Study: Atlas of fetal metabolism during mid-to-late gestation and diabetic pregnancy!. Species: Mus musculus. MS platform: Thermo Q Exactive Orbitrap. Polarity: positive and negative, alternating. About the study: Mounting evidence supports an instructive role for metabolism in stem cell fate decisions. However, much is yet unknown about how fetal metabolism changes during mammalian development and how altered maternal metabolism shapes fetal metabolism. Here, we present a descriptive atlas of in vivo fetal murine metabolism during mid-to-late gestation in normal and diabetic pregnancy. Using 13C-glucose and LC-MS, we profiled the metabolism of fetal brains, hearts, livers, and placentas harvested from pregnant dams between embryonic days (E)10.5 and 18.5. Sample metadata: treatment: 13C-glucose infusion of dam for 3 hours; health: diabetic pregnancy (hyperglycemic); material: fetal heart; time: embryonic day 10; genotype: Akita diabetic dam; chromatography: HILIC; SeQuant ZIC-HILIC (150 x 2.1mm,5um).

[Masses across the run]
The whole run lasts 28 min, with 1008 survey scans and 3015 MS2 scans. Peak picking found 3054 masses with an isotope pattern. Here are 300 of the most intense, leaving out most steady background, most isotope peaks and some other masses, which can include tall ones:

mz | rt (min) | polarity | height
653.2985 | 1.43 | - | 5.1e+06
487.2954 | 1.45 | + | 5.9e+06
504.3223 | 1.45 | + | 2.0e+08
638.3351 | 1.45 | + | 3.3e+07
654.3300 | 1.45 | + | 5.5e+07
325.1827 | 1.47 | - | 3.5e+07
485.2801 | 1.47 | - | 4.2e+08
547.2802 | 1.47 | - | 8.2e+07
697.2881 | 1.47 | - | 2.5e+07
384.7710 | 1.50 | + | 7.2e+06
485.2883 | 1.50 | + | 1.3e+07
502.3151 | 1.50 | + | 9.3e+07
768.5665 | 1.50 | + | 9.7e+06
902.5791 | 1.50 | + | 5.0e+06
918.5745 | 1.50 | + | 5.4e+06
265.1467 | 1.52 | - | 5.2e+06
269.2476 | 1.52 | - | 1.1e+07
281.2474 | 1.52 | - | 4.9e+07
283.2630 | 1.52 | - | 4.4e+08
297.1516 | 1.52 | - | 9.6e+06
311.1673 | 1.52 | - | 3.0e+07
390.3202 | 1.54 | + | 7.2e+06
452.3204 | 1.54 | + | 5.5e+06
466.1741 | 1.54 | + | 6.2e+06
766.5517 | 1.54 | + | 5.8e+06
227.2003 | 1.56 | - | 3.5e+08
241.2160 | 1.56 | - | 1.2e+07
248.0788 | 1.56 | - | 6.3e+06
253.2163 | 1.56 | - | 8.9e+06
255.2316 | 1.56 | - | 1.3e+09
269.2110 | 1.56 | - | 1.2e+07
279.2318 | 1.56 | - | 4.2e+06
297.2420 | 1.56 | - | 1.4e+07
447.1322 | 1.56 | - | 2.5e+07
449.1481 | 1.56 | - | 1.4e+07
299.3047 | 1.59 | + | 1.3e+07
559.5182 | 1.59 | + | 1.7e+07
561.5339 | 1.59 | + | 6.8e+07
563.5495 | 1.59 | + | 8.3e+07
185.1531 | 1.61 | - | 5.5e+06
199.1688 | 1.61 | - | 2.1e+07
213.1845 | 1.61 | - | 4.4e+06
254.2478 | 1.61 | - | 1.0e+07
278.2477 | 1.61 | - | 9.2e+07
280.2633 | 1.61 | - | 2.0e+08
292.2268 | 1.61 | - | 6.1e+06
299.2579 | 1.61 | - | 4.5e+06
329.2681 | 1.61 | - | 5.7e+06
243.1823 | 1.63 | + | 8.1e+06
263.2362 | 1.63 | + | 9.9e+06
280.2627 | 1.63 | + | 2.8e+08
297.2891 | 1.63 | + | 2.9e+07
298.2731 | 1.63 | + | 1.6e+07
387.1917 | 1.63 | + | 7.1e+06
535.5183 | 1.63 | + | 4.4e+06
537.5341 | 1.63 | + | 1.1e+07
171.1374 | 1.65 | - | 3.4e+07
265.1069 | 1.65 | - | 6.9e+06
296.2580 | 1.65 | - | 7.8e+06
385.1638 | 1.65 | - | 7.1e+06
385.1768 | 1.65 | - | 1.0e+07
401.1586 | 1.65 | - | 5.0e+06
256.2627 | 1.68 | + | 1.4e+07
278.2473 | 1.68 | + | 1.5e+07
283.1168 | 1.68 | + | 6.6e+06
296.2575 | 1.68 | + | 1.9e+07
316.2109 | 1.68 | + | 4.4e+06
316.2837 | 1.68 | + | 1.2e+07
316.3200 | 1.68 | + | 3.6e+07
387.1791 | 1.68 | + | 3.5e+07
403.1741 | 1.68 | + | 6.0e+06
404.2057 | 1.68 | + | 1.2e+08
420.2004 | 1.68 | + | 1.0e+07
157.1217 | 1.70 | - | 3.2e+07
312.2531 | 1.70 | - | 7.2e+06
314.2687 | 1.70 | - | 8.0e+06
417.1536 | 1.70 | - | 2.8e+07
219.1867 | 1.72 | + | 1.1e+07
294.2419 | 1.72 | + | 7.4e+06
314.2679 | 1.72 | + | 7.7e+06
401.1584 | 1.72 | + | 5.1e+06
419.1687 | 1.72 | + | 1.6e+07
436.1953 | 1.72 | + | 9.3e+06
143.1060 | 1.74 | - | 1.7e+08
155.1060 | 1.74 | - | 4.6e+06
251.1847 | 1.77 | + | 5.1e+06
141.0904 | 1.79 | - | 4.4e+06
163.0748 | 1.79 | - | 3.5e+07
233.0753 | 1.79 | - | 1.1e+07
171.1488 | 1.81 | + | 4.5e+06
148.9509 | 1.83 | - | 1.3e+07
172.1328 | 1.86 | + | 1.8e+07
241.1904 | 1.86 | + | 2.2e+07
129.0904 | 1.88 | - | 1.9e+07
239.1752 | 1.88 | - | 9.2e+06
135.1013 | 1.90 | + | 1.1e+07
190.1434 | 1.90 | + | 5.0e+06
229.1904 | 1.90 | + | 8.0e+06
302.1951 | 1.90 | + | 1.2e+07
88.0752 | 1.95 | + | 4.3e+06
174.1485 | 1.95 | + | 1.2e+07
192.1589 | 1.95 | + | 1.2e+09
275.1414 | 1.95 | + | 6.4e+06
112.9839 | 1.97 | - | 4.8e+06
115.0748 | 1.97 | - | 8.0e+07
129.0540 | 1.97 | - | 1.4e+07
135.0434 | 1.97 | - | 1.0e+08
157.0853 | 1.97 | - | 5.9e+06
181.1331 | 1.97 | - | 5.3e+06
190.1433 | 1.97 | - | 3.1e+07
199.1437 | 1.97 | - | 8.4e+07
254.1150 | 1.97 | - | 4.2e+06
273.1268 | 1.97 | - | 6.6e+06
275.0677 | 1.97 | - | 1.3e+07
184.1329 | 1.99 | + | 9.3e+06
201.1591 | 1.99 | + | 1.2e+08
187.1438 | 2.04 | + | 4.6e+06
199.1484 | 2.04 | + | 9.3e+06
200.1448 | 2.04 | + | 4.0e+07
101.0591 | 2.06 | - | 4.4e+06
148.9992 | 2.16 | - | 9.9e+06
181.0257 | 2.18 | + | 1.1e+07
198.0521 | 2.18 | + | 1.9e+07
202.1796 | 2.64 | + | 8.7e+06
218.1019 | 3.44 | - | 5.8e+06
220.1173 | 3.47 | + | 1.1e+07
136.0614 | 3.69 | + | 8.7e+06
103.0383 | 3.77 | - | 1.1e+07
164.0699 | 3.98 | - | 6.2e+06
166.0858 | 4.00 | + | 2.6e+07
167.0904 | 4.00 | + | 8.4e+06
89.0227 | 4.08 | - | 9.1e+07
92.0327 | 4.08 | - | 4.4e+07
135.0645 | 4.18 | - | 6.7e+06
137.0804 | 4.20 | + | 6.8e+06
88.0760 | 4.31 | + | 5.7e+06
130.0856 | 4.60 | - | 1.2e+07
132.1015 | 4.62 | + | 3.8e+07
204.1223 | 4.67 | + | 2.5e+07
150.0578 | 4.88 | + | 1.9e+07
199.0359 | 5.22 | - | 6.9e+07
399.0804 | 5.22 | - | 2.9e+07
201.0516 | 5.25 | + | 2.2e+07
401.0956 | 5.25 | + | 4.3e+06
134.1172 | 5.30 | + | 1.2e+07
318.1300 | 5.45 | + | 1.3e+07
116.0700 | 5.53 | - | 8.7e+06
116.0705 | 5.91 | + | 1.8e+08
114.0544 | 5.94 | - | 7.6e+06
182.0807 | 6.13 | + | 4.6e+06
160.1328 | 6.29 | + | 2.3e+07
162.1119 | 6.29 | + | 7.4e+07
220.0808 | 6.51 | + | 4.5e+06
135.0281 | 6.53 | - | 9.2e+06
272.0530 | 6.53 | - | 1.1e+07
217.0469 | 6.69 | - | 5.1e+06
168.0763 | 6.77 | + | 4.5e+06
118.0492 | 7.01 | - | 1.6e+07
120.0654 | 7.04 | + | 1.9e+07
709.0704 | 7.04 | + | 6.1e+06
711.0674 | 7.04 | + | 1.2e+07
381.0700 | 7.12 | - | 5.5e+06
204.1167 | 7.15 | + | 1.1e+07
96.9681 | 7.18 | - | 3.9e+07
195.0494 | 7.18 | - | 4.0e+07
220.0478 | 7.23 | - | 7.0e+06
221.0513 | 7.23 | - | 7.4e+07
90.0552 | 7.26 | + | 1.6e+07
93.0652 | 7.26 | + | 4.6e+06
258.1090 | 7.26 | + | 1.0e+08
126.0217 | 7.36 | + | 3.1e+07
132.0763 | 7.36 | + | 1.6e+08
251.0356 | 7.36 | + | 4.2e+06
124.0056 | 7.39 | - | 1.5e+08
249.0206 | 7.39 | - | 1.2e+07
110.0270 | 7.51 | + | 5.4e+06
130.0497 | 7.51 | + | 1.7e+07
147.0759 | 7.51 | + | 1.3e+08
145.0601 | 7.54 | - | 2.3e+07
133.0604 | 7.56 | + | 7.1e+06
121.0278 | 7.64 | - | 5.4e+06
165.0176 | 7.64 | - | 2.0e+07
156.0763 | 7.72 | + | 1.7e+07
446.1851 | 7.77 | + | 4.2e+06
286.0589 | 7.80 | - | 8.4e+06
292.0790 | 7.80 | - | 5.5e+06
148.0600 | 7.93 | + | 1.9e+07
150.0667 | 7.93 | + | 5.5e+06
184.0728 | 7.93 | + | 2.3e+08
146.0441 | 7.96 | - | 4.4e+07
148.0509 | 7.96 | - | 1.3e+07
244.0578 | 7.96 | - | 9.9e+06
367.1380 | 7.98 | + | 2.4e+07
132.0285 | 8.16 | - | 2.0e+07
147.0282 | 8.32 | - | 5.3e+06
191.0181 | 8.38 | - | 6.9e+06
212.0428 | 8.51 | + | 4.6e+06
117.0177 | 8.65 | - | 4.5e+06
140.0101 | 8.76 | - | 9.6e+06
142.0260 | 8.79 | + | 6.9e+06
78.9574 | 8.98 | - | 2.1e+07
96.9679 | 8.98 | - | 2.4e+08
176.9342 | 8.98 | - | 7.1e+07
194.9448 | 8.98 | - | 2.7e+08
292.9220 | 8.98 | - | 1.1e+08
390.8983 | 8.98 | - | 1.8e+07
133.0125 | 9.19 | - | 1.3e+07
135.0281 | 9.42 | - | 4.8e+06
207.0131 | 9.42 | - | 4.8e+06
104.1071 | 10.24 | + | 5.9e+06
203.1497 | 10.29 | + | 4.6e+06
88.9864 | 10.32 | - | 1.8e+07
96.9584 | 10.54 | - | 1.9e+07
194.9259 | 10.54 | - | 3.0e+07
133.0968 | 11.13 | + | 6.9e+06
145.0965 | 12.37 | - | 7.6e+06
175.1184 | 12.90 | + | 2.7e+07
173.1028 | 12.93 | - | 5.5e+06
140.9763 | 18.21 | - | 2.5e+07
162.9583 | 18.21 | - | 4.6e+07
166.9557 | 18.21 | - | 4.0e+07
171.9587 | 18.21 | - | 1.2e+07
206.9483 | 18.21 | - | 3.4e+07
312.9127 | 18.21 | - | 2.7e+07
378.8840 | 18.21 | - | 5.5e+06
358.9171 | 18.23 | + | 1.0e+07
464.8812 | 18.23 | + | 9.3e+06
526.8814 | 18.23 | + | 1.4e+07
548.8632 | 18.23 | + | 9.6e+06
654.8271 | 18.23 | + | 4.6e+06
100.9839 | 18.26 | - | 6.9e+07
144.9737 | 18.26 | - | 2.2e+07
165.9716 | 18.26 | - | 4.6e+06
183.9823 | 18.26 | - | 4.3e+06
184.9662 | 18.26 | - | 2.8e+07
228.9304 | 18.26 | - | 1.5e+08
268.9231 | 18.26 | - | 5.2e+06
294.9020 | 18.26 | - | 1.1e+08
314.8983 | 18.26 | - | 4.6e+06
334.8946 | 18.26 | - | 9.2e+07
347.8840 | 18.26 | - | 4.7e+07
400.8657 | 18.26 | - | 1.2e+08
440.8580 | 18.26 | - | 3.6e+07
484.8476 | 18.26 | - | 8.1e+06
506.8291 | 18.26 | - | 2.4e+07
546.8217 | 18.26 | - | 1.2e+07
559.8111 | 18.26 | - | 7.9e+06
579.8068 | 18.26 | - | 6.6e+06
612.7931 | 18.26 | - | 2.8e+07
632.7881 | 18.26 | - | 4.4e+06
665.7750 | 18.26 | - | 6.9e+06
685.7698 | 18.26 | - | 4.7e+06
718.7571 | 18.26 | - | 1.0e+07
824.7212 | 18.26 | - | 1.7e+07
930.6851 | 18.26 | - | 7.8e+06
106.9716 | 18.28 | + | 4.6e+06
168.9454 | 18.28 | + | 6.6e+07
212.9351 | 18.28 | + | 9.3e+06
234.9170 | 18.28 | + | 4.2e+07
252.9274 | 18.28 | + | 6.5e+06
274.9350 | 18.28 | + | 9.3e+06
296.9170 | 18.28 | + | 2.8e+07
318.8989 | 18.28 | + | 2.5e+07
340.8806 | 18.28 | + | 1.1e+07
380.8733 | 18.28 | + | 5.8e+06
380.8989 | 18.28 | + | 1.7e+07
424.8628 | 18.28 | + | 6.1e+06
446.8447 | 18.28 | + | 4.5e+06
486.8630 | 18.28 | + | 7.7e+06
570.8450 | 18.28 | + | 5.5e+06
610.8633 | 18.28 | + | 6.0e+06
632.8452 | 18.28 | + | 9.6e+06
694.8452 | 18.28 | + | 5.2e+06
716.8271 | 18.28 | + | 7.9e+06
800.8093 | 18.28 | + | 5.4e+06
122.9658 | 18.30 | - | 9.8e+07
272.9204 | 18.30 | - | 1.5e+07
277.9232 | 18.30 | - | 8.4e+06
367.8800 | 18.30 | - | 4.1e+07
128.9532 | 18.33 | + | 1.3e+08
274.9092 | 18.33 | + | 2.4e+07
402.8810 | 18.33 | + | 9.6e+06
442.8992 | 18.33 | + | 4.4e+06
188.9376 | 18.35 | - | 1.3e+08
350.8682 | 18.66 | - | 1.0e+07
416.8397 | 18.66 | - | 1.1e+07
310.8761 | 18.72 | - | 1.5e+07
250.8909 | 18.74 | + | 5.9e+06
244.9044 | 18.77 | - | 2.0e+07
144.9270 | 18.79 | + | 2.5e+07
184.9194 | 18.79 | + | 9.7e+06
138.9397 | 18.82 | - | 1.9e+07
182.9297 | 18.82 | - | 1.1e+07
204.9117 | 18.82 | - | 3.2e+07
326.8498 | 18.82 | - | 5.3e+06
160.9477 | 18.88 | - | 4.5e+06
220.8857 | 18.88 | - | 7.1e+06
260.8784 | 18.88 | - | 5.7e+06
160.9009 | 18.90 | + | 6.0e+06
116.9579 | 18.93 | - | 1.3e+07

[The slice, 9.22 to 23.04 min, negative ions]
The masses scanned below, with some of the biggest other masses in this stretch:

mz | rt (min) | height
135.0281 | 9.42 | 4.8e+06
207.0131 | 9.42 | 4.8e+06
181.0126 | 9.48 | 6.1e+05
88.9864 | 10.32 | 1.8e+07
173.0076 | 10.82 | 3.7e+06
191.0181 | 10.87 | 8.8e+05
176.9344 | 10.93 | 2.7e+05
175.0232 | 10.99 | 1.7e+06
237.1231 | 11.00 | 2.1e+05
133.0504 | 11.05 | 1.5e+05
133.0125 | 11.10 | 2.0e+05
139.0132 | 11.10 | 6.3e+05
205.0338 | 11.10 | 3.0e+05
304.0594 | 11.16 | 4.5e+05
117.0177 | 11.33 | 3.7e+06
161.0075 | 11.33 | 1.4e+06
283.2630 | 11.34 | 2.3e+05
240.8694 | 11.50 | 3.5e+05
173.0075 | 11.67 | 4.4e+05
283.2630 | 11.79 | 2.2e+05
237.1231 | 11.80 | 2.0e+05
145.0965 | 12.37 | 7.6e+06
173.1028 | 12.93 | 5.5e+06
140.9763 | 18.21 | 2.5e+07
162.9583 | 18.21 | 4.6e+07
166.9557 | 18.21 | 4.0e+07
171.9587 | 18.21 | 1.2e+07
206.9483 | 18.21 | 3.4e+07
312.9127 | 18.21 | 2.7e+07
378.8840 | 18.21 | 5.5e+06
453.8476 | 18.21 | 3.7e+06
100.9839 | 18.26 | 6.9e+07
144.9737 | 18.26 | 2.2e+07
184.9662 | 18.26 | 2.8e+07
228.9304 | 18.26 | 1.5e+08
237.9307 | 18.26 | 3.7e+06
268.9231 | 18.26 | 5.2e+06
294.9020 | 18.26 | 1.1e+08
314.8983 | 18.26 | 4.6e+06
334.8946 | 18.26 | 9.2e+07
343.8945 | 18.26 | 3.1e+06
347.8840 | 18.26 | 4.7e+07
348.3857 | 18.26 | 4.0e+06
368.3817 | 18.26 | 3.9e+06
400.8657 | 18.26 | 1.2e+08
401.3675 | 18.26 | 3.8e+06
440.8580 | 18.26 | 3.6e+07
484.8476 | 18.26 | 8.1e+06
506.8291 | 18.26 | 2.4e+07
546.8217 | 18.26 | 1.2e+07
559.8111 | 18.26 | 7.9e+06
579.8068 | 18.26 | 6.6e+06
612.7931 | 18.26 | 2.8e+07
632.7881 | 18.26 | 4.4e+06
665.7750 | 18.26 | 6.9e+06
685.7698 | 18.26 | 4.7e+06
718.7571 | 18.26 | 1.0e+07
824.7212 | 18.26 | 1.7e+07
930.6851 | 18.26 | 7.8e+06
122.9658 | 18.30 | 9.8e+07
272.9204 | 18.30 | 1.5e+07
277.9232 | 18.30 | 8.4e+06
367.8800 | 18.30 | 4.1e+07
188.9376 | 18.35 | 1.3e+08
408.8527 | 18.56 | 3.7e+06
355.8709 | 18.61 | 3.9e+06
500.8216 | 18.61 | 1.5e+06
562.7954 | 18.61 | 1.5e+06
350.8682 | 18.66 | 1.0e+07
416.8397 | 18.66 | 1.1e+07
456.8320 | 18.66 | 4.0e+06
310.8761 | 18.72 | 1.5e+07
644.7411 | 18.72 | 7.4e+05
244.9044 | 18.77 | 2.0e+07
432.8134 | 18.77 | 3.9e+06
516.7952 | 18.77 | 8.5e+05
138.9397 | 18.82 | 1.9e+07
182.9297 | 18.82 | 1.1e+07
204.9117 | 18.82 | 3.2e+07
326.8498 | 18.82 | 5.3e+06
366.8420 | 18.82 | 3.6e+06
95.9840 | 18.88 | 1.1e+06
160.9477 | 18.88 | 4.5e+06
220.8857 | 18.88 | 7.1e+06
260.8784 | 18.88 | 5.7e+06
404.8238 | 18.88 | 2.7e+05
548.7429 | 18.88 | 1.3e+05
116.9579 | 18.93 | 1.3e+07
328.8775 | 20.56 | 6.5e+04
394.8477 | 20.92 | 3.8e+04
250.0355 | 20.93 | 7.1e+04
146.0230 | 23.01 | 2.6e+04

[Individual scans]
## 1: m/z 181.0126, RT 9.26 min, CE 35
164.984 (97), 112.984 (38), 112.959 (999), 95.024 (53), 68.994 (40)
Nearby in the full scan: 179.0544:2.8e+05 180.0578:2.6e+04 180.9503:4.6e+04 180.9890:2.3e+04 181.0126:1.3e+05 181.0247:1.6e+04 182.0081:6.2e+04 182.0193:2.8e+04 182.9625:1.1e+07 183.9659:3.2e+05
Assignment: Reads as inorganic or metal-containing ion. Confidence 0.65.

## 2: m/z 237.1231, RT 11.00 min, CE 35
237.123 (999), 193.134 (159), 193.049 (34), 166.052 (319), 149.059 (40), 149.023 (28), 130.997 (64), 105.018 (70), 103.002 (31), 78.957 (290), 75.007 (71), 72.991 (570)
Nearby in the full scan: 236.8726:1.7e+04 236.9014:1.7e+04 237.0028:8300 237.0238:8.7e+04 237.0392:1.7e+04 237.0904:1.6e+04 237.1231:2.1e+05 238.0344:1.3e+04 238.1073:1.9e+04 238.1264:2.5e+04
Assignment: Best ion formula, uncertain: C12H17N2O3-. A better scan would help confirm this.

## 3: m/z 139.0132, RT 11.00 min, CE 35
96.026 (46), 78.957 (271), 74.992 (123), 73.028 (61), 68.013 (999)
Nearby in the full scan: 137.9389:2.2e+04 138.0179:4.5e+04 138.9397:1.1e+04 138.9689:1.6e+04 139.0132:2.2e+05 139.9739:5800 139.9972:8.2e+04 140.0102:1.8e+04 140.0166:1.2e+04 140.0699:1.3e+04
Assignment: Reads as inorganic or metal-containing ion. A better scan would help confirm this. Confidence 0.78.

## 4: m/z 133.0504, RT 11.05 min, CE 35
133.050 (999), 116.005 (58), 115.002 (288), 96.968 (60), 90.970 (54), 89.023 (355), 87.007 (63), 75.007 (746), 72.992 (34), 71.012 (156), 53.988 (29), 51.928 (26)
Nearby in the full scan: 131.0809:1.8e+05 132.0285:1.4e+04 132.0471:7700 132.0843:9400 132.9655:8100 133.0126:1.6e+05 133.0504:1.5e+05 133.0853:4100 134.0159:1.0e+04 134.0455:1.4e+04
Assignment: Best ion formula, uncertain: C5H9O4-. Much of the strong signal is not assigned to this ion. The spectrum may be mixed.

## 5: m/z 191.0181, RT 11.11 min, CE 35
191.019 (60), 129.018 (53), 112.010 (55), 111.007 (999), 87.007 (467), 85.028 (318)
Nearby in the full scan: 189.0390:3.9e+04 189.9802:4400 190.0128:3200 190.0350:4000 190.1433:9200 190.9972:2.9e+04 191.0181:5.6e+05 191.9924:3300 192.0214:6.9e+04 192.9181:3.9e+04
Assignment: Best ion formula, uncertain: C6H7O7-. This ion alone may not settle the call. Much of the strong signal is not assigned to this ion.

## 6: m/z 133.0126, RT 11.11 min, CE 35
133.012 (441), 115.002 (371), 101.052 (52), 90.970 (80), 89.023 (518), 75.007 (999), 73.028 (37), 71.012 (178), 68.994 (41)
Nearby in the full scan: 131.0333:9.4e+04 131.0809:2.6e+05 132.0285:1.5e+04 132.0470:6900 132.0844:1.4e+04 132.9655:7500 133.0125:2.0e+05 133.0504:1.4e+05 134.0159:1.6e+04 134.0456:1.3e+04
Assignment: Losses from the precursor: H2O to 115.002, CO2 to 89.023.

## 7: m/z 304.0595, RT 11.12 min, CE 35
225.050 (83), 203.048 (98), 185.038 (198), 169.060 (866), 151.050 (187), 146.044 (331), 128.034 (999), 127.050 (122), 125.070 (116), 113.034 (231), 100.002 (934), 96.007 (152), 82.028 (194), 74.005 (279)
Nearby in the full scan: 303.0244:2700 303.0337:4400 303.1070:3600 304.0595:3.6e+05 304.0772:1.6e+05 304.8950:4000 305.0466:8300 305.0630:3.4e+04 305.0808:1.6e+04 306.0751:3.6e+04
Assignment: No annotation.

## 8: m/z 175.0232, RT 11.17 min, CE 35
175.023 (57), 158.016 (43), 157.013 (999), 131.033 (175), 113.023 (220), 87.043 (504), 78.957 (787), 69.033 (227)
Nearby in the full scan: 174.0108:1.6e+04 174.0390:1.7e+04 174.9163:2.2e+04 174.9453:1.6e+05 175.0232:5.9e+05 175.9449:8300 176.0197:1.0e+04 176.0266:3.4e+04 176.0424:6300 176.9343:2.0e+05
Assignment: Composition C6H7O6-; not identified further. A better scan would help confirm this. Much of the strong signal is not assigned to this ion.

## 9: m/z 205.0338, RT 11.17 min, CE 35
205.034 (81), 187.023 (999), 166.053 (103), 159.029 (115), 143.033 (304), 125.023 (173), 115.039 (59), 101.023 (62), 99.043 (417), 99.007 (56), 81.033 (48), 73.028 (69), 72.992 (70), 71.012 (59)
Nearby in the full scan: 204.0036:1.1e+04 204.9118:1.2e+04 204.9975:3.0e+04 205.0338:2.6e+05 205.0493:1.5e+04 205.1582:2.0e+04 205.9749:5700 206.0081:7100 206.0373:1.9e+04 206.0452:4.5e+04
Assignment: Best ion formula, uncertain: C7H9O7-. This spectrum alone may not be enough to confirm it.

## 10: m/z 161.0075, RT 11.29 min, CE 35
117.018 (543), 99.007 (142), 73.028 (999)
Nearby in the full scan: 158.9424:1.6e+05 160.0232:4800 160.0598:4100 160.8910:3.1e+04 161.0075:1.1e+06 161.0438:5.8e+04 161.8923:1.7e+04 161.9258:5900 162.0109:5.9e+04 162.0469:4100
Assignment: Likely formula C5H6O6 ([M-H]-, ion C5H5O6-). Much of the strong signal is not assigned to this ion.

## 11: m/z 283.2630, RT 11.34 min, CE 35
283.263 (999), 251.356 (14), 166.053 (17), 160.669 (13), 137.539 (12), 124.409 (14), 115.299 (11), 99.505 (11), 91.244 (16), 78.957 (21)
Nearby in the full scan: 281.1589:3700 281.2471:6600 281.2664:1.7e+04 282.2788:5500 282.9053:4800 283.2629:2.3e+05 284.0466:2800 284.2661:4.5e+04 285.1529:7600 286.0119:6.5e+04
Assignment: Best ion formula, uncertain: C18H35O2-.

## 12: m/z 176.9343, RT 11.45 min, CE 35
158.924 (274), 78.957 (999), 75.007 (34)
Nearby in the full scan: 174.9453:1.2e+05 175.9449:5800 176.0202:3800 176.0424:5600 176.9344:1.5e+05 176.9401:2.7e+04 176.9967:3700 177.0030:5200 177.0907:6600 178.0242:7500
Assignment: Reads as inorganic or metal-containing ion. Confidence 0.80.

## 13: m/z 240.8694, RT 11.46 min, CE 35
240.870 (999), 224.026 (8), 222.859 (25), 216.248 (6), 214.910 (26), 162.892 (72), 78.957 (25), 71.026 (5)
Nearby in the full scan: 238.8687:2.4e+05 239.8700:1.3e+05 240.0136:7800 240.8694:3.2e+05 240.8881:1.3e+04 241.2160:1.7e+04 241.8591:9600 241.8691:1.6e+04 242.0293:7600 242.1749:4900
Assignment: Reads as inorganic or metal-containing ion. Confidence 0.80.

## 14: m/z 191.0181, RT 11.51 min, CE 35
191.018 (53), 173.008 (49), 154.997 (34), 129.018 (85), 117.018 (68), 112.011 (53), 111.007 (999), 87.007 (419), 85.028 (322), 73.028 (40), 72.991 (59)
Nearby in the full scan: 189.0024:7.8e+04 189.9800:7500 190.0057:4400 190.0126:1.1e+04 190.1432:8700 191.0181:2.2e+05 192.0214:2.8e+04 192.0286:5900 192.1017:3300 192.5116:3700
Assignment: Best ion formula, uncertain: C6H7O7-. A better scan would help confirm this. Much of the strong signal is not assigned to this ion.

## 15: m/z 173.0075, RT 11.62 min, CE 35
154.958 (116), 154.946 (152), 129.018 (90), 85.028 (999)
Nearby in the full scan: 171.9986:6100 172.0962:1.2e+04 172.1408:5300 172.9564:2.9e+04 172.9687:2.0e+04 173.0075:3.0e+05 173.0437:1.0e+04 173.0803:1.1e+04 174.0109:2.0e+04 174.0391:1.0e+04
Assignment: Likely formula C6H6O6 ([M-H]-, ion C6H5O6-). Much of the strong signal is not assigned to this ion.

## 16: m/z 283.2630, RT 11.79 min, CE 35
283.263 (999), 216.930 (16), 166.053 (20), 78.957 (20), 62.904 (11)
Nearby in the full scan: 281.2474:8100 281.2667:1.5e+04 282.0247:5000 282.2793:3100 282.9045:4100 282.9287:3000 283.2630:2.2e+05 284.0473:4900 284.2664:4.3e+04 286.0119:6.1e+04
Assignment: Best ion formula, uncertain: C18H35O2-.

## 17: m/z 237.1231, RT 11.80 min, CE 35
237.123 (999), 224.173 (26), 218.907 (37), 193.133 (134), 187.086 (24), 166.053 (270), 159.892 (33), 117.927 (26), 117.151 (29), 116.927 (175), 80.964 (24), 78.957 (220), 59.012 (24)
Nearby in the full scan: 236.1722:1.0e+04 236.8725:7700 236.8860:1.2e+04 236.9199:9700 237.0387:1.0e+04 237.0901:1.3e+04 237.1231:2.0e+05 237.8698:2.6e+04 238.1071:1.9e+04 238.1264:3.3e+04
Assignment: Best ion formula, uncertain: C12H17N2O3-. A better scan would help confirm this.

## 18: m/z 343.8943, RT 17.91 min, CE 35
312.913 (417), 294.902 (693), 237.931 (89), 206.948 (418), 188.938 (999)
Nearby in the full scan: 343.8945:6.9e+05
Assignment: Reads as inorganic or metal-containing ion. Confidence 0.80.

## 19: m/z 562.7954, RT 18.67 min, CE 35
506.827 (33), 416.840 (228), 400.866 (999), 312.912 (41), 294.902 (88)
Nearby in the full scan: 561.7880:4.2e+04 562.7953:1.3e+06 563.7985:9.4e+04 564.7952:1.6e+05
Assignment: Reads as inorganic or metal-containing ion. Confidence 0.80.

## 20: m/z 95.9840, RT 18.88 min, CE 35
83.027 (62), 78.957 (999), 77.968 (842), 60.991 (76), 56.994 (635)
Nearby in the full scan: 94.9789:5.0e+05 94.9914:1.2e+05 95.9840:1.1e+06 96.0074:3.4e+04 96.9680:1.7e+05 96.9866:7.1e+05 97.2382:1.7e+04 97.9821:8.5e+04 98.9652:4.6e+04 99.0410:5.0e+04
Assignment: Reads as inorganic or metal-containing ion. Confidence 0.80.

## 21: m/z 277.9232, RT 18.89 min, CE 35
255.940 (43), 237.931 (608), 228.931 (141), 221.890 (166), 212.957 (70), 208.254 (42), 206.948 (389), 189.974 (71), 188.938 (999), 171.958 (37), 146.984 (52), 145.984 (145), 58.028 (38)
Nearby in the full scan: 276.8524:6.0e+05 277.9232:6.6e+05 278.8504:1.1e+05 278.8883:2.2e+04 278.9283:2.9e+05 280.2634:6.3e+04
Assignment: Reads as inorganic or metal-containing ion. Confidence 0.80.

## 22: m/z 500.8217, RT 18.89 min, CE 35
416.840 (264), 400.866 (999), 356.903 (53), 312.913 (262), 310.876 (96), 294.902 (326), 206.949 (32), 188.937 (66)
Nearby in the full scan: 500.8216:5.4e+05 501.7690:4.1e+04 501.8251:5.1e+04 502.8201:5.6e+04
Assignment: Reads as inorganic or metal-containing ion. Confidence 0.80.

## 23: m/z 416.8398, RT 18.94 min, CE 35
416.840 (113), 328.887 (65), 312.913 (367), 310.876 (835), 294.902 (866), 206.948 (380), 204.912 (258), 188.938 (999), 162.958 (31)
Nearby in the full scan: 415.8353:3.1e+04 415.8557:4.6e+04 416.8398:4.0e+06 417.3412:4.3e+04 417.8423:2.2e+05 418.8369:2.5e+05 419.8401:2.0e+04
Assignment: Reads as inorganic or metal-containing ion. Confidence 0.80.

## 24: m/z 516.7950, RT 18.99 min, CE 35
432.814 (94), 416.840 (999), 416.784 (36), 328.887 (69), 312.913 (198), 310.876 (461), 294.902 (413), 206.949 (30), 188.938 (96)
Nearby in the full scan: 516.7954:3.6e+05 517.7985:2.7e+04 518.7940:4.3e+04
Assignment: Reads as inorganic or metal-containing ion. Confidence 0.80.

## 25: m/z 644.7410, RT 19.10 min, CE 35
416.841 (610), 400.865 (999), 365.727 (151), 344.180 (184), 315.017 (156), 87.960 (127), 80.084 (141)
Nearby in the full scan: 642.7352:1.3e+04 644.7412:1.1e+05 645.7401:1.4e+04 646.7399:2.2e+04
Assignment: Reads as inorganic or metal-containing ion. Confidence 0.65.

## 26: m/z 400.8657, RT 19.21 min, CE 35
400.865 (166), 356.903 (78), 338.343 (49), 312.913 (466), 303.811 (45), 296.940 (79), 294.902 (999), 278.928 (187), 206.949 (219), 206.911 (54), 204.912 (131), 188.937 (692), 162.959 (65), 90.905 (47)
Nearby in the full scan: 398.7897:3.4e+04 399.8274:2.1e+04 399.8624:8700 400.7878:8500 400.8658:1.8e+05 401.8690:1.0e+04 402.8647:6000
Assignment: Reads as inorganic or metal-containing ion. Confidence 0.80.

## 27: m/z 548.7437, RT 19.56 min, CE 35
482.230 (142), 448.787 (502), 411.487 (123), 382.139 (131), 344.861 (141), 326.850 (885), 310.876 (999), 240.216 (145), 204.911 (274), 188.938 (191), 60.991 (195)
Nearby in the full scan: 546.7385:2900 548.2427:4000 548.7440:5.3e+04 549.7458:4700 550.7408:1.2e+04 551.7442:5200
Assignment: Reads as inorganic or metal-containing ion. Confidence 0.80.

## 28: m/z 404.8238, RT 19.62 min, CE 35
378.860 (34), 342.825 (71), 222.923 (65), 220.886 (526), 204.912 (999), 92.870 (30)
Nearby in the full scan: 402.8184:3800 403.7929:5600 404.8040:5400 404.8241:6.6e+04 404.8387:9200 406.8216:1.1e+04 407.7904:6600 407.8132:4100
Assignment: Reads as inorganic or metal-containing ion. Confidence 0.80.

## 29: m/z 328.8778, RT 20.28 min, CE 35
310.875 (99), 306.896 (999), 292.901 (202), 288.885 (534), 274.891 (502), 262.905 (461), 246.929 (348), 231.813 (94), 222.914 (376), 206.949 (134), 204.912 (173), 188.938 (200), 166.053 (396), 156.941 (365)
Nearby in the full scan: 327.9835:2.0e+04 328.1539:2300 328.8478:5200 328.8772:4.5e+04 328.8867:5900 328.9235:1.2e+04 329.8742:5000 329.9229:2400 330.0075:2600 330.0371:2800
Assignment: Reads as inorganic or metal-containing ion. Confidence 0.80.

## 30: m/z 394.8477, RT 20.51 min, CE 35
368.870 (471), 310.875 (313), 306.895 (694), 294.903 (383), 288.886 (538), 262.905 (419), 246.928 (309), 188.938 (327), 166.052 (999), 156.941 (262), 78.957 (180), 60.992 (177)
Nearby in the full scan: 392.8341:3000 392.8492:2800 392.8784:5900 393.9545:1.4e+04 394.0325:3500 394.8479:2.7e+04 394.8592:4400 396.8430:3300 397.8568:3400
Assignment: Reads as inorganic or metal-containing ion. Confidence 0.80.

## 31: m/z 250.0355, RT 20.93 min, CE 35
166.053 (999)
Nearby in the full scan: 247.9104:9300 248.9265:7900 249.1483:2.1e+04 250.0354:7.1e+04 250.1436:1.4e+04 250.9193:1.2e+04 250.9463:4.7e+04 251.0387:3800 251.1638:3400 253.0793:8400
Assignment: Formula candidates: C8H9FNO7- 0.83. The first would be C8H10FNO7 as [M-H]-.

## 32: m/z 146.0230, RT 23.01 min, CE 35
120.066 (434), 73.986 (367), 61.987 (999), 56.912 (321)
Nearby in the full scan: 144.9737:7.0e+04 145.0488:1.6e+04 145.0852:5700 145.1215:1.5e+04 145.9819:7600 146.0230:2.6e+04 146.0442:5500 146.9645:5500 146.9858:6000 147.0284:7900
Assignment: Reads as inorganic or metal-containing ion. Confidence 0.65.

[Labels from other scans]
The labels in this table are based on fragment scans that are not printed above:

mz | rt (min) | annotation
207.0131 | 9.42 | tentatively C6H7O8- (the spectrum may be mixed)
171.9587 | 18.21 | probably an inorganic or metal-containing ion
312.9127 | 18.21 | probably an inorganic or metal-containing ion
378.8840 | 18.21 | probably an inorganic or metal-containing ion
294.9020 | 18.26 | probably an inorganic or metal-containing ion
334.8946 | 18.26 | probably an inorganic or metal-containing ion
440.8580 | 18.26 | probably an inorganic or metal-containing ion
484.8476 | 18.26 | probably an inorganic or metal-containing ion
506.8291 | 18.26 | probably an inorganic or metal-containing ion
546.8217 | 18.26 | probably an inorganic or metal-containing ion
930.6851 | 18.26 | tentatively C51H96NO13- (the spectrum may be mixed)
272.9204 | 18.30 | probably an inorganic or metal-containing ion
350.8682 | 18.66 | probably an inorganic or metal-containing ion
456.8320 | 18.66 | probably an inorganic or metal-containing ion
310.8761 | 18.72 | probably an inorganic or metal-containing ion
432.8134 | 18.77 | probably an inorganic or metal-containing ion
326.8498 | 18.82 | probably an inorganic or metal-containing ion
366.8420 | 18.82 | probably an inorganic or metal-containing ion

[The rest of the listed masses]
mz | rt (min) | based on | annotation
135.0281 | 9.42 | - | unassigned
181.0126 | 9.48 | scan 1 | probably an inorganic or metal-containing ion
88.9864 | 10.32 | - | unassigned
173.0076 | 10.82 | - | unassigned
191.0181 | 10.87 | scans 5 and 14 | tentatively C6H7O7- (the spectrum may be mixed)
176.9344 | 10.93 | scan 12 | probably an inorganic or metal-containing ion
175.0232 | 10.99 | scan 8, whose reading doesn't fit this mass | unassigned
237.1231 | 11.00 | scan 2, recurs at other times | tentatively C12H17N2O3- (perhaps background, or a peak's tail)
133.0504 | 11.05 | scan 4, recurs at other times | tentatively C5H9O4- (the spectrum may be mixed) (perhaps background, or a peak's tail)
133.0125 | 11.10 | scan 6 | unassigned
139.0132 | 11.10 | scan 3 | probably an inorganic or metal-containing ion
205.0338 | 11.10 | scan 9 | tentatively C7H9O7-
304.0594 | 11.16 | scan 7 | unassigned
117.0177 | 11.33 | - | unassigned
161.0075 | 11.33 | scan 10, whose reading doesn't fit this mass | unassigned
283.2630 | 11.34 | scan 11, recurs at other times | tentatively C18H35O2- (perhaps background, or a peak's tail)
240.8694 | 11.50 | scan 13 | probably an inorganic or metal-containing ion
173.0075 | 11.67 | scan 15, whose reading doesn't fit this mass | unassigned
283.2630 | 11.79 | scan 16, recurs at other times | tentatively C18H35O2- (perhaps background, or a peak's tail)
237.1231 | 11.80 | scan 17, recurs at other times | tentatively C12H17N2O3- (perhaps background, or a peak's tail)
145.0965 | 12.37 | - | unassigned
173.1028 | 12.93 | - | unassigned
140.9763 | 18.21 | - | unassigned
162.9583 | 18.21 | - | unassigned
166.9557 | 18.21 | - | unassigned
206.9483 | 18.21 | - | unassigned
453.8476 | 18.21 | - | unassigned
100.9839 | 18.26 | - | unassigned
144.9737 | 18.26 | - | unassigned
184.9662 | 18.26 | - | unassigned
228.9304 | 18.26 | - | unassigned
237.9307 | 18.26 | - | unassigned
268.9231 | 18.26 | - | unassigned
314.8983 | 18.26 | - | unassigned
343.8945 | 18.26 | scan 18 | probably an inorganic or metal-containing ion
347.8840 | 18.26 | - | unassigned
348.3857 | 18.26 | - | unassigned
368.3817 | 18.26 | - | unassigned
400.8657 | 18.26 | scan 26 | probably an inorganic or metal-containing ion
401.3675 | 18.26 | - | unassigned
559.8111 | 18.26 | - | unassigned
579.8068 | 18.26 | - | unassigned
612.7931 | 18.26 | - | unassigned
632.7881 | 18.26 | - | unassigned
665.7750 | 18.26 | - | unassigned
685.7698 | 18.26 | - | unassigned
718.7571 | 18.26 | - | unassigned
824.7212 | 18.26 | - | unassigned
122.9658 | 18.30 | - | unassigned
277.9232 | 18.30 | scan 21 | probably an inorganic or metal-containing ion
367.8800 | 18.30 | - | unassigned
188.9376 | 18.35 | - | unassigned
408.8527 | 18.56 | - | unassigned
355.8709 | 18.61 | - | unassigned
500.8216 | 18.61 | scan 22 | probably an inorganic or metal-containing ion
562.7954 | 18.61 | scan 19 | probably an inorganic or metal-containing ion
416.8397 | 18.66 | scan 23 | probably an inorganic or metal-containing ion
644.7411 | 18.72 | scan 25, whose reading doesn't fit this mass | unassigned
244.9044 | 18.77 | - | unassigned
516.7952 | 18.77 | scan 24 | probably an inorganic or metal-containing ion
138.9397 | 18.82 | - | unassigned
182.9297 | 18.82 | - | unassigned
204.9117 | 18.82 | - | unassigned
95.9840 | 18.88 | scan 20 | probably an inorganic or metal-containing ion
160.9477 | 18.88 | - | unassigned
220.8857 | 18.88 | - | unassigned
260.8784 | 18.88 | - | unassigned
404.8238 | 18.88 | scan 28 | probably an inorganic or metal-containing ion
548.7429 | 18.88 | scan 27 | probably an inorganic or metal-containing ion
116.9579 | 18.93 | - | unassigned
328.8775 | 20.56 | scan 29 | probably an inorganic or metal-containing ion
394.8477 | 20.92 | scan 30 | probably an inorganic or metal-containing ion
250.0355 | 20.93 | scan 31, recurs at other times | unassigned (perhaps background, or a peak's tail)
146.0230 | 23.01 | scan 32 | probably an inorganic or metal-containing ion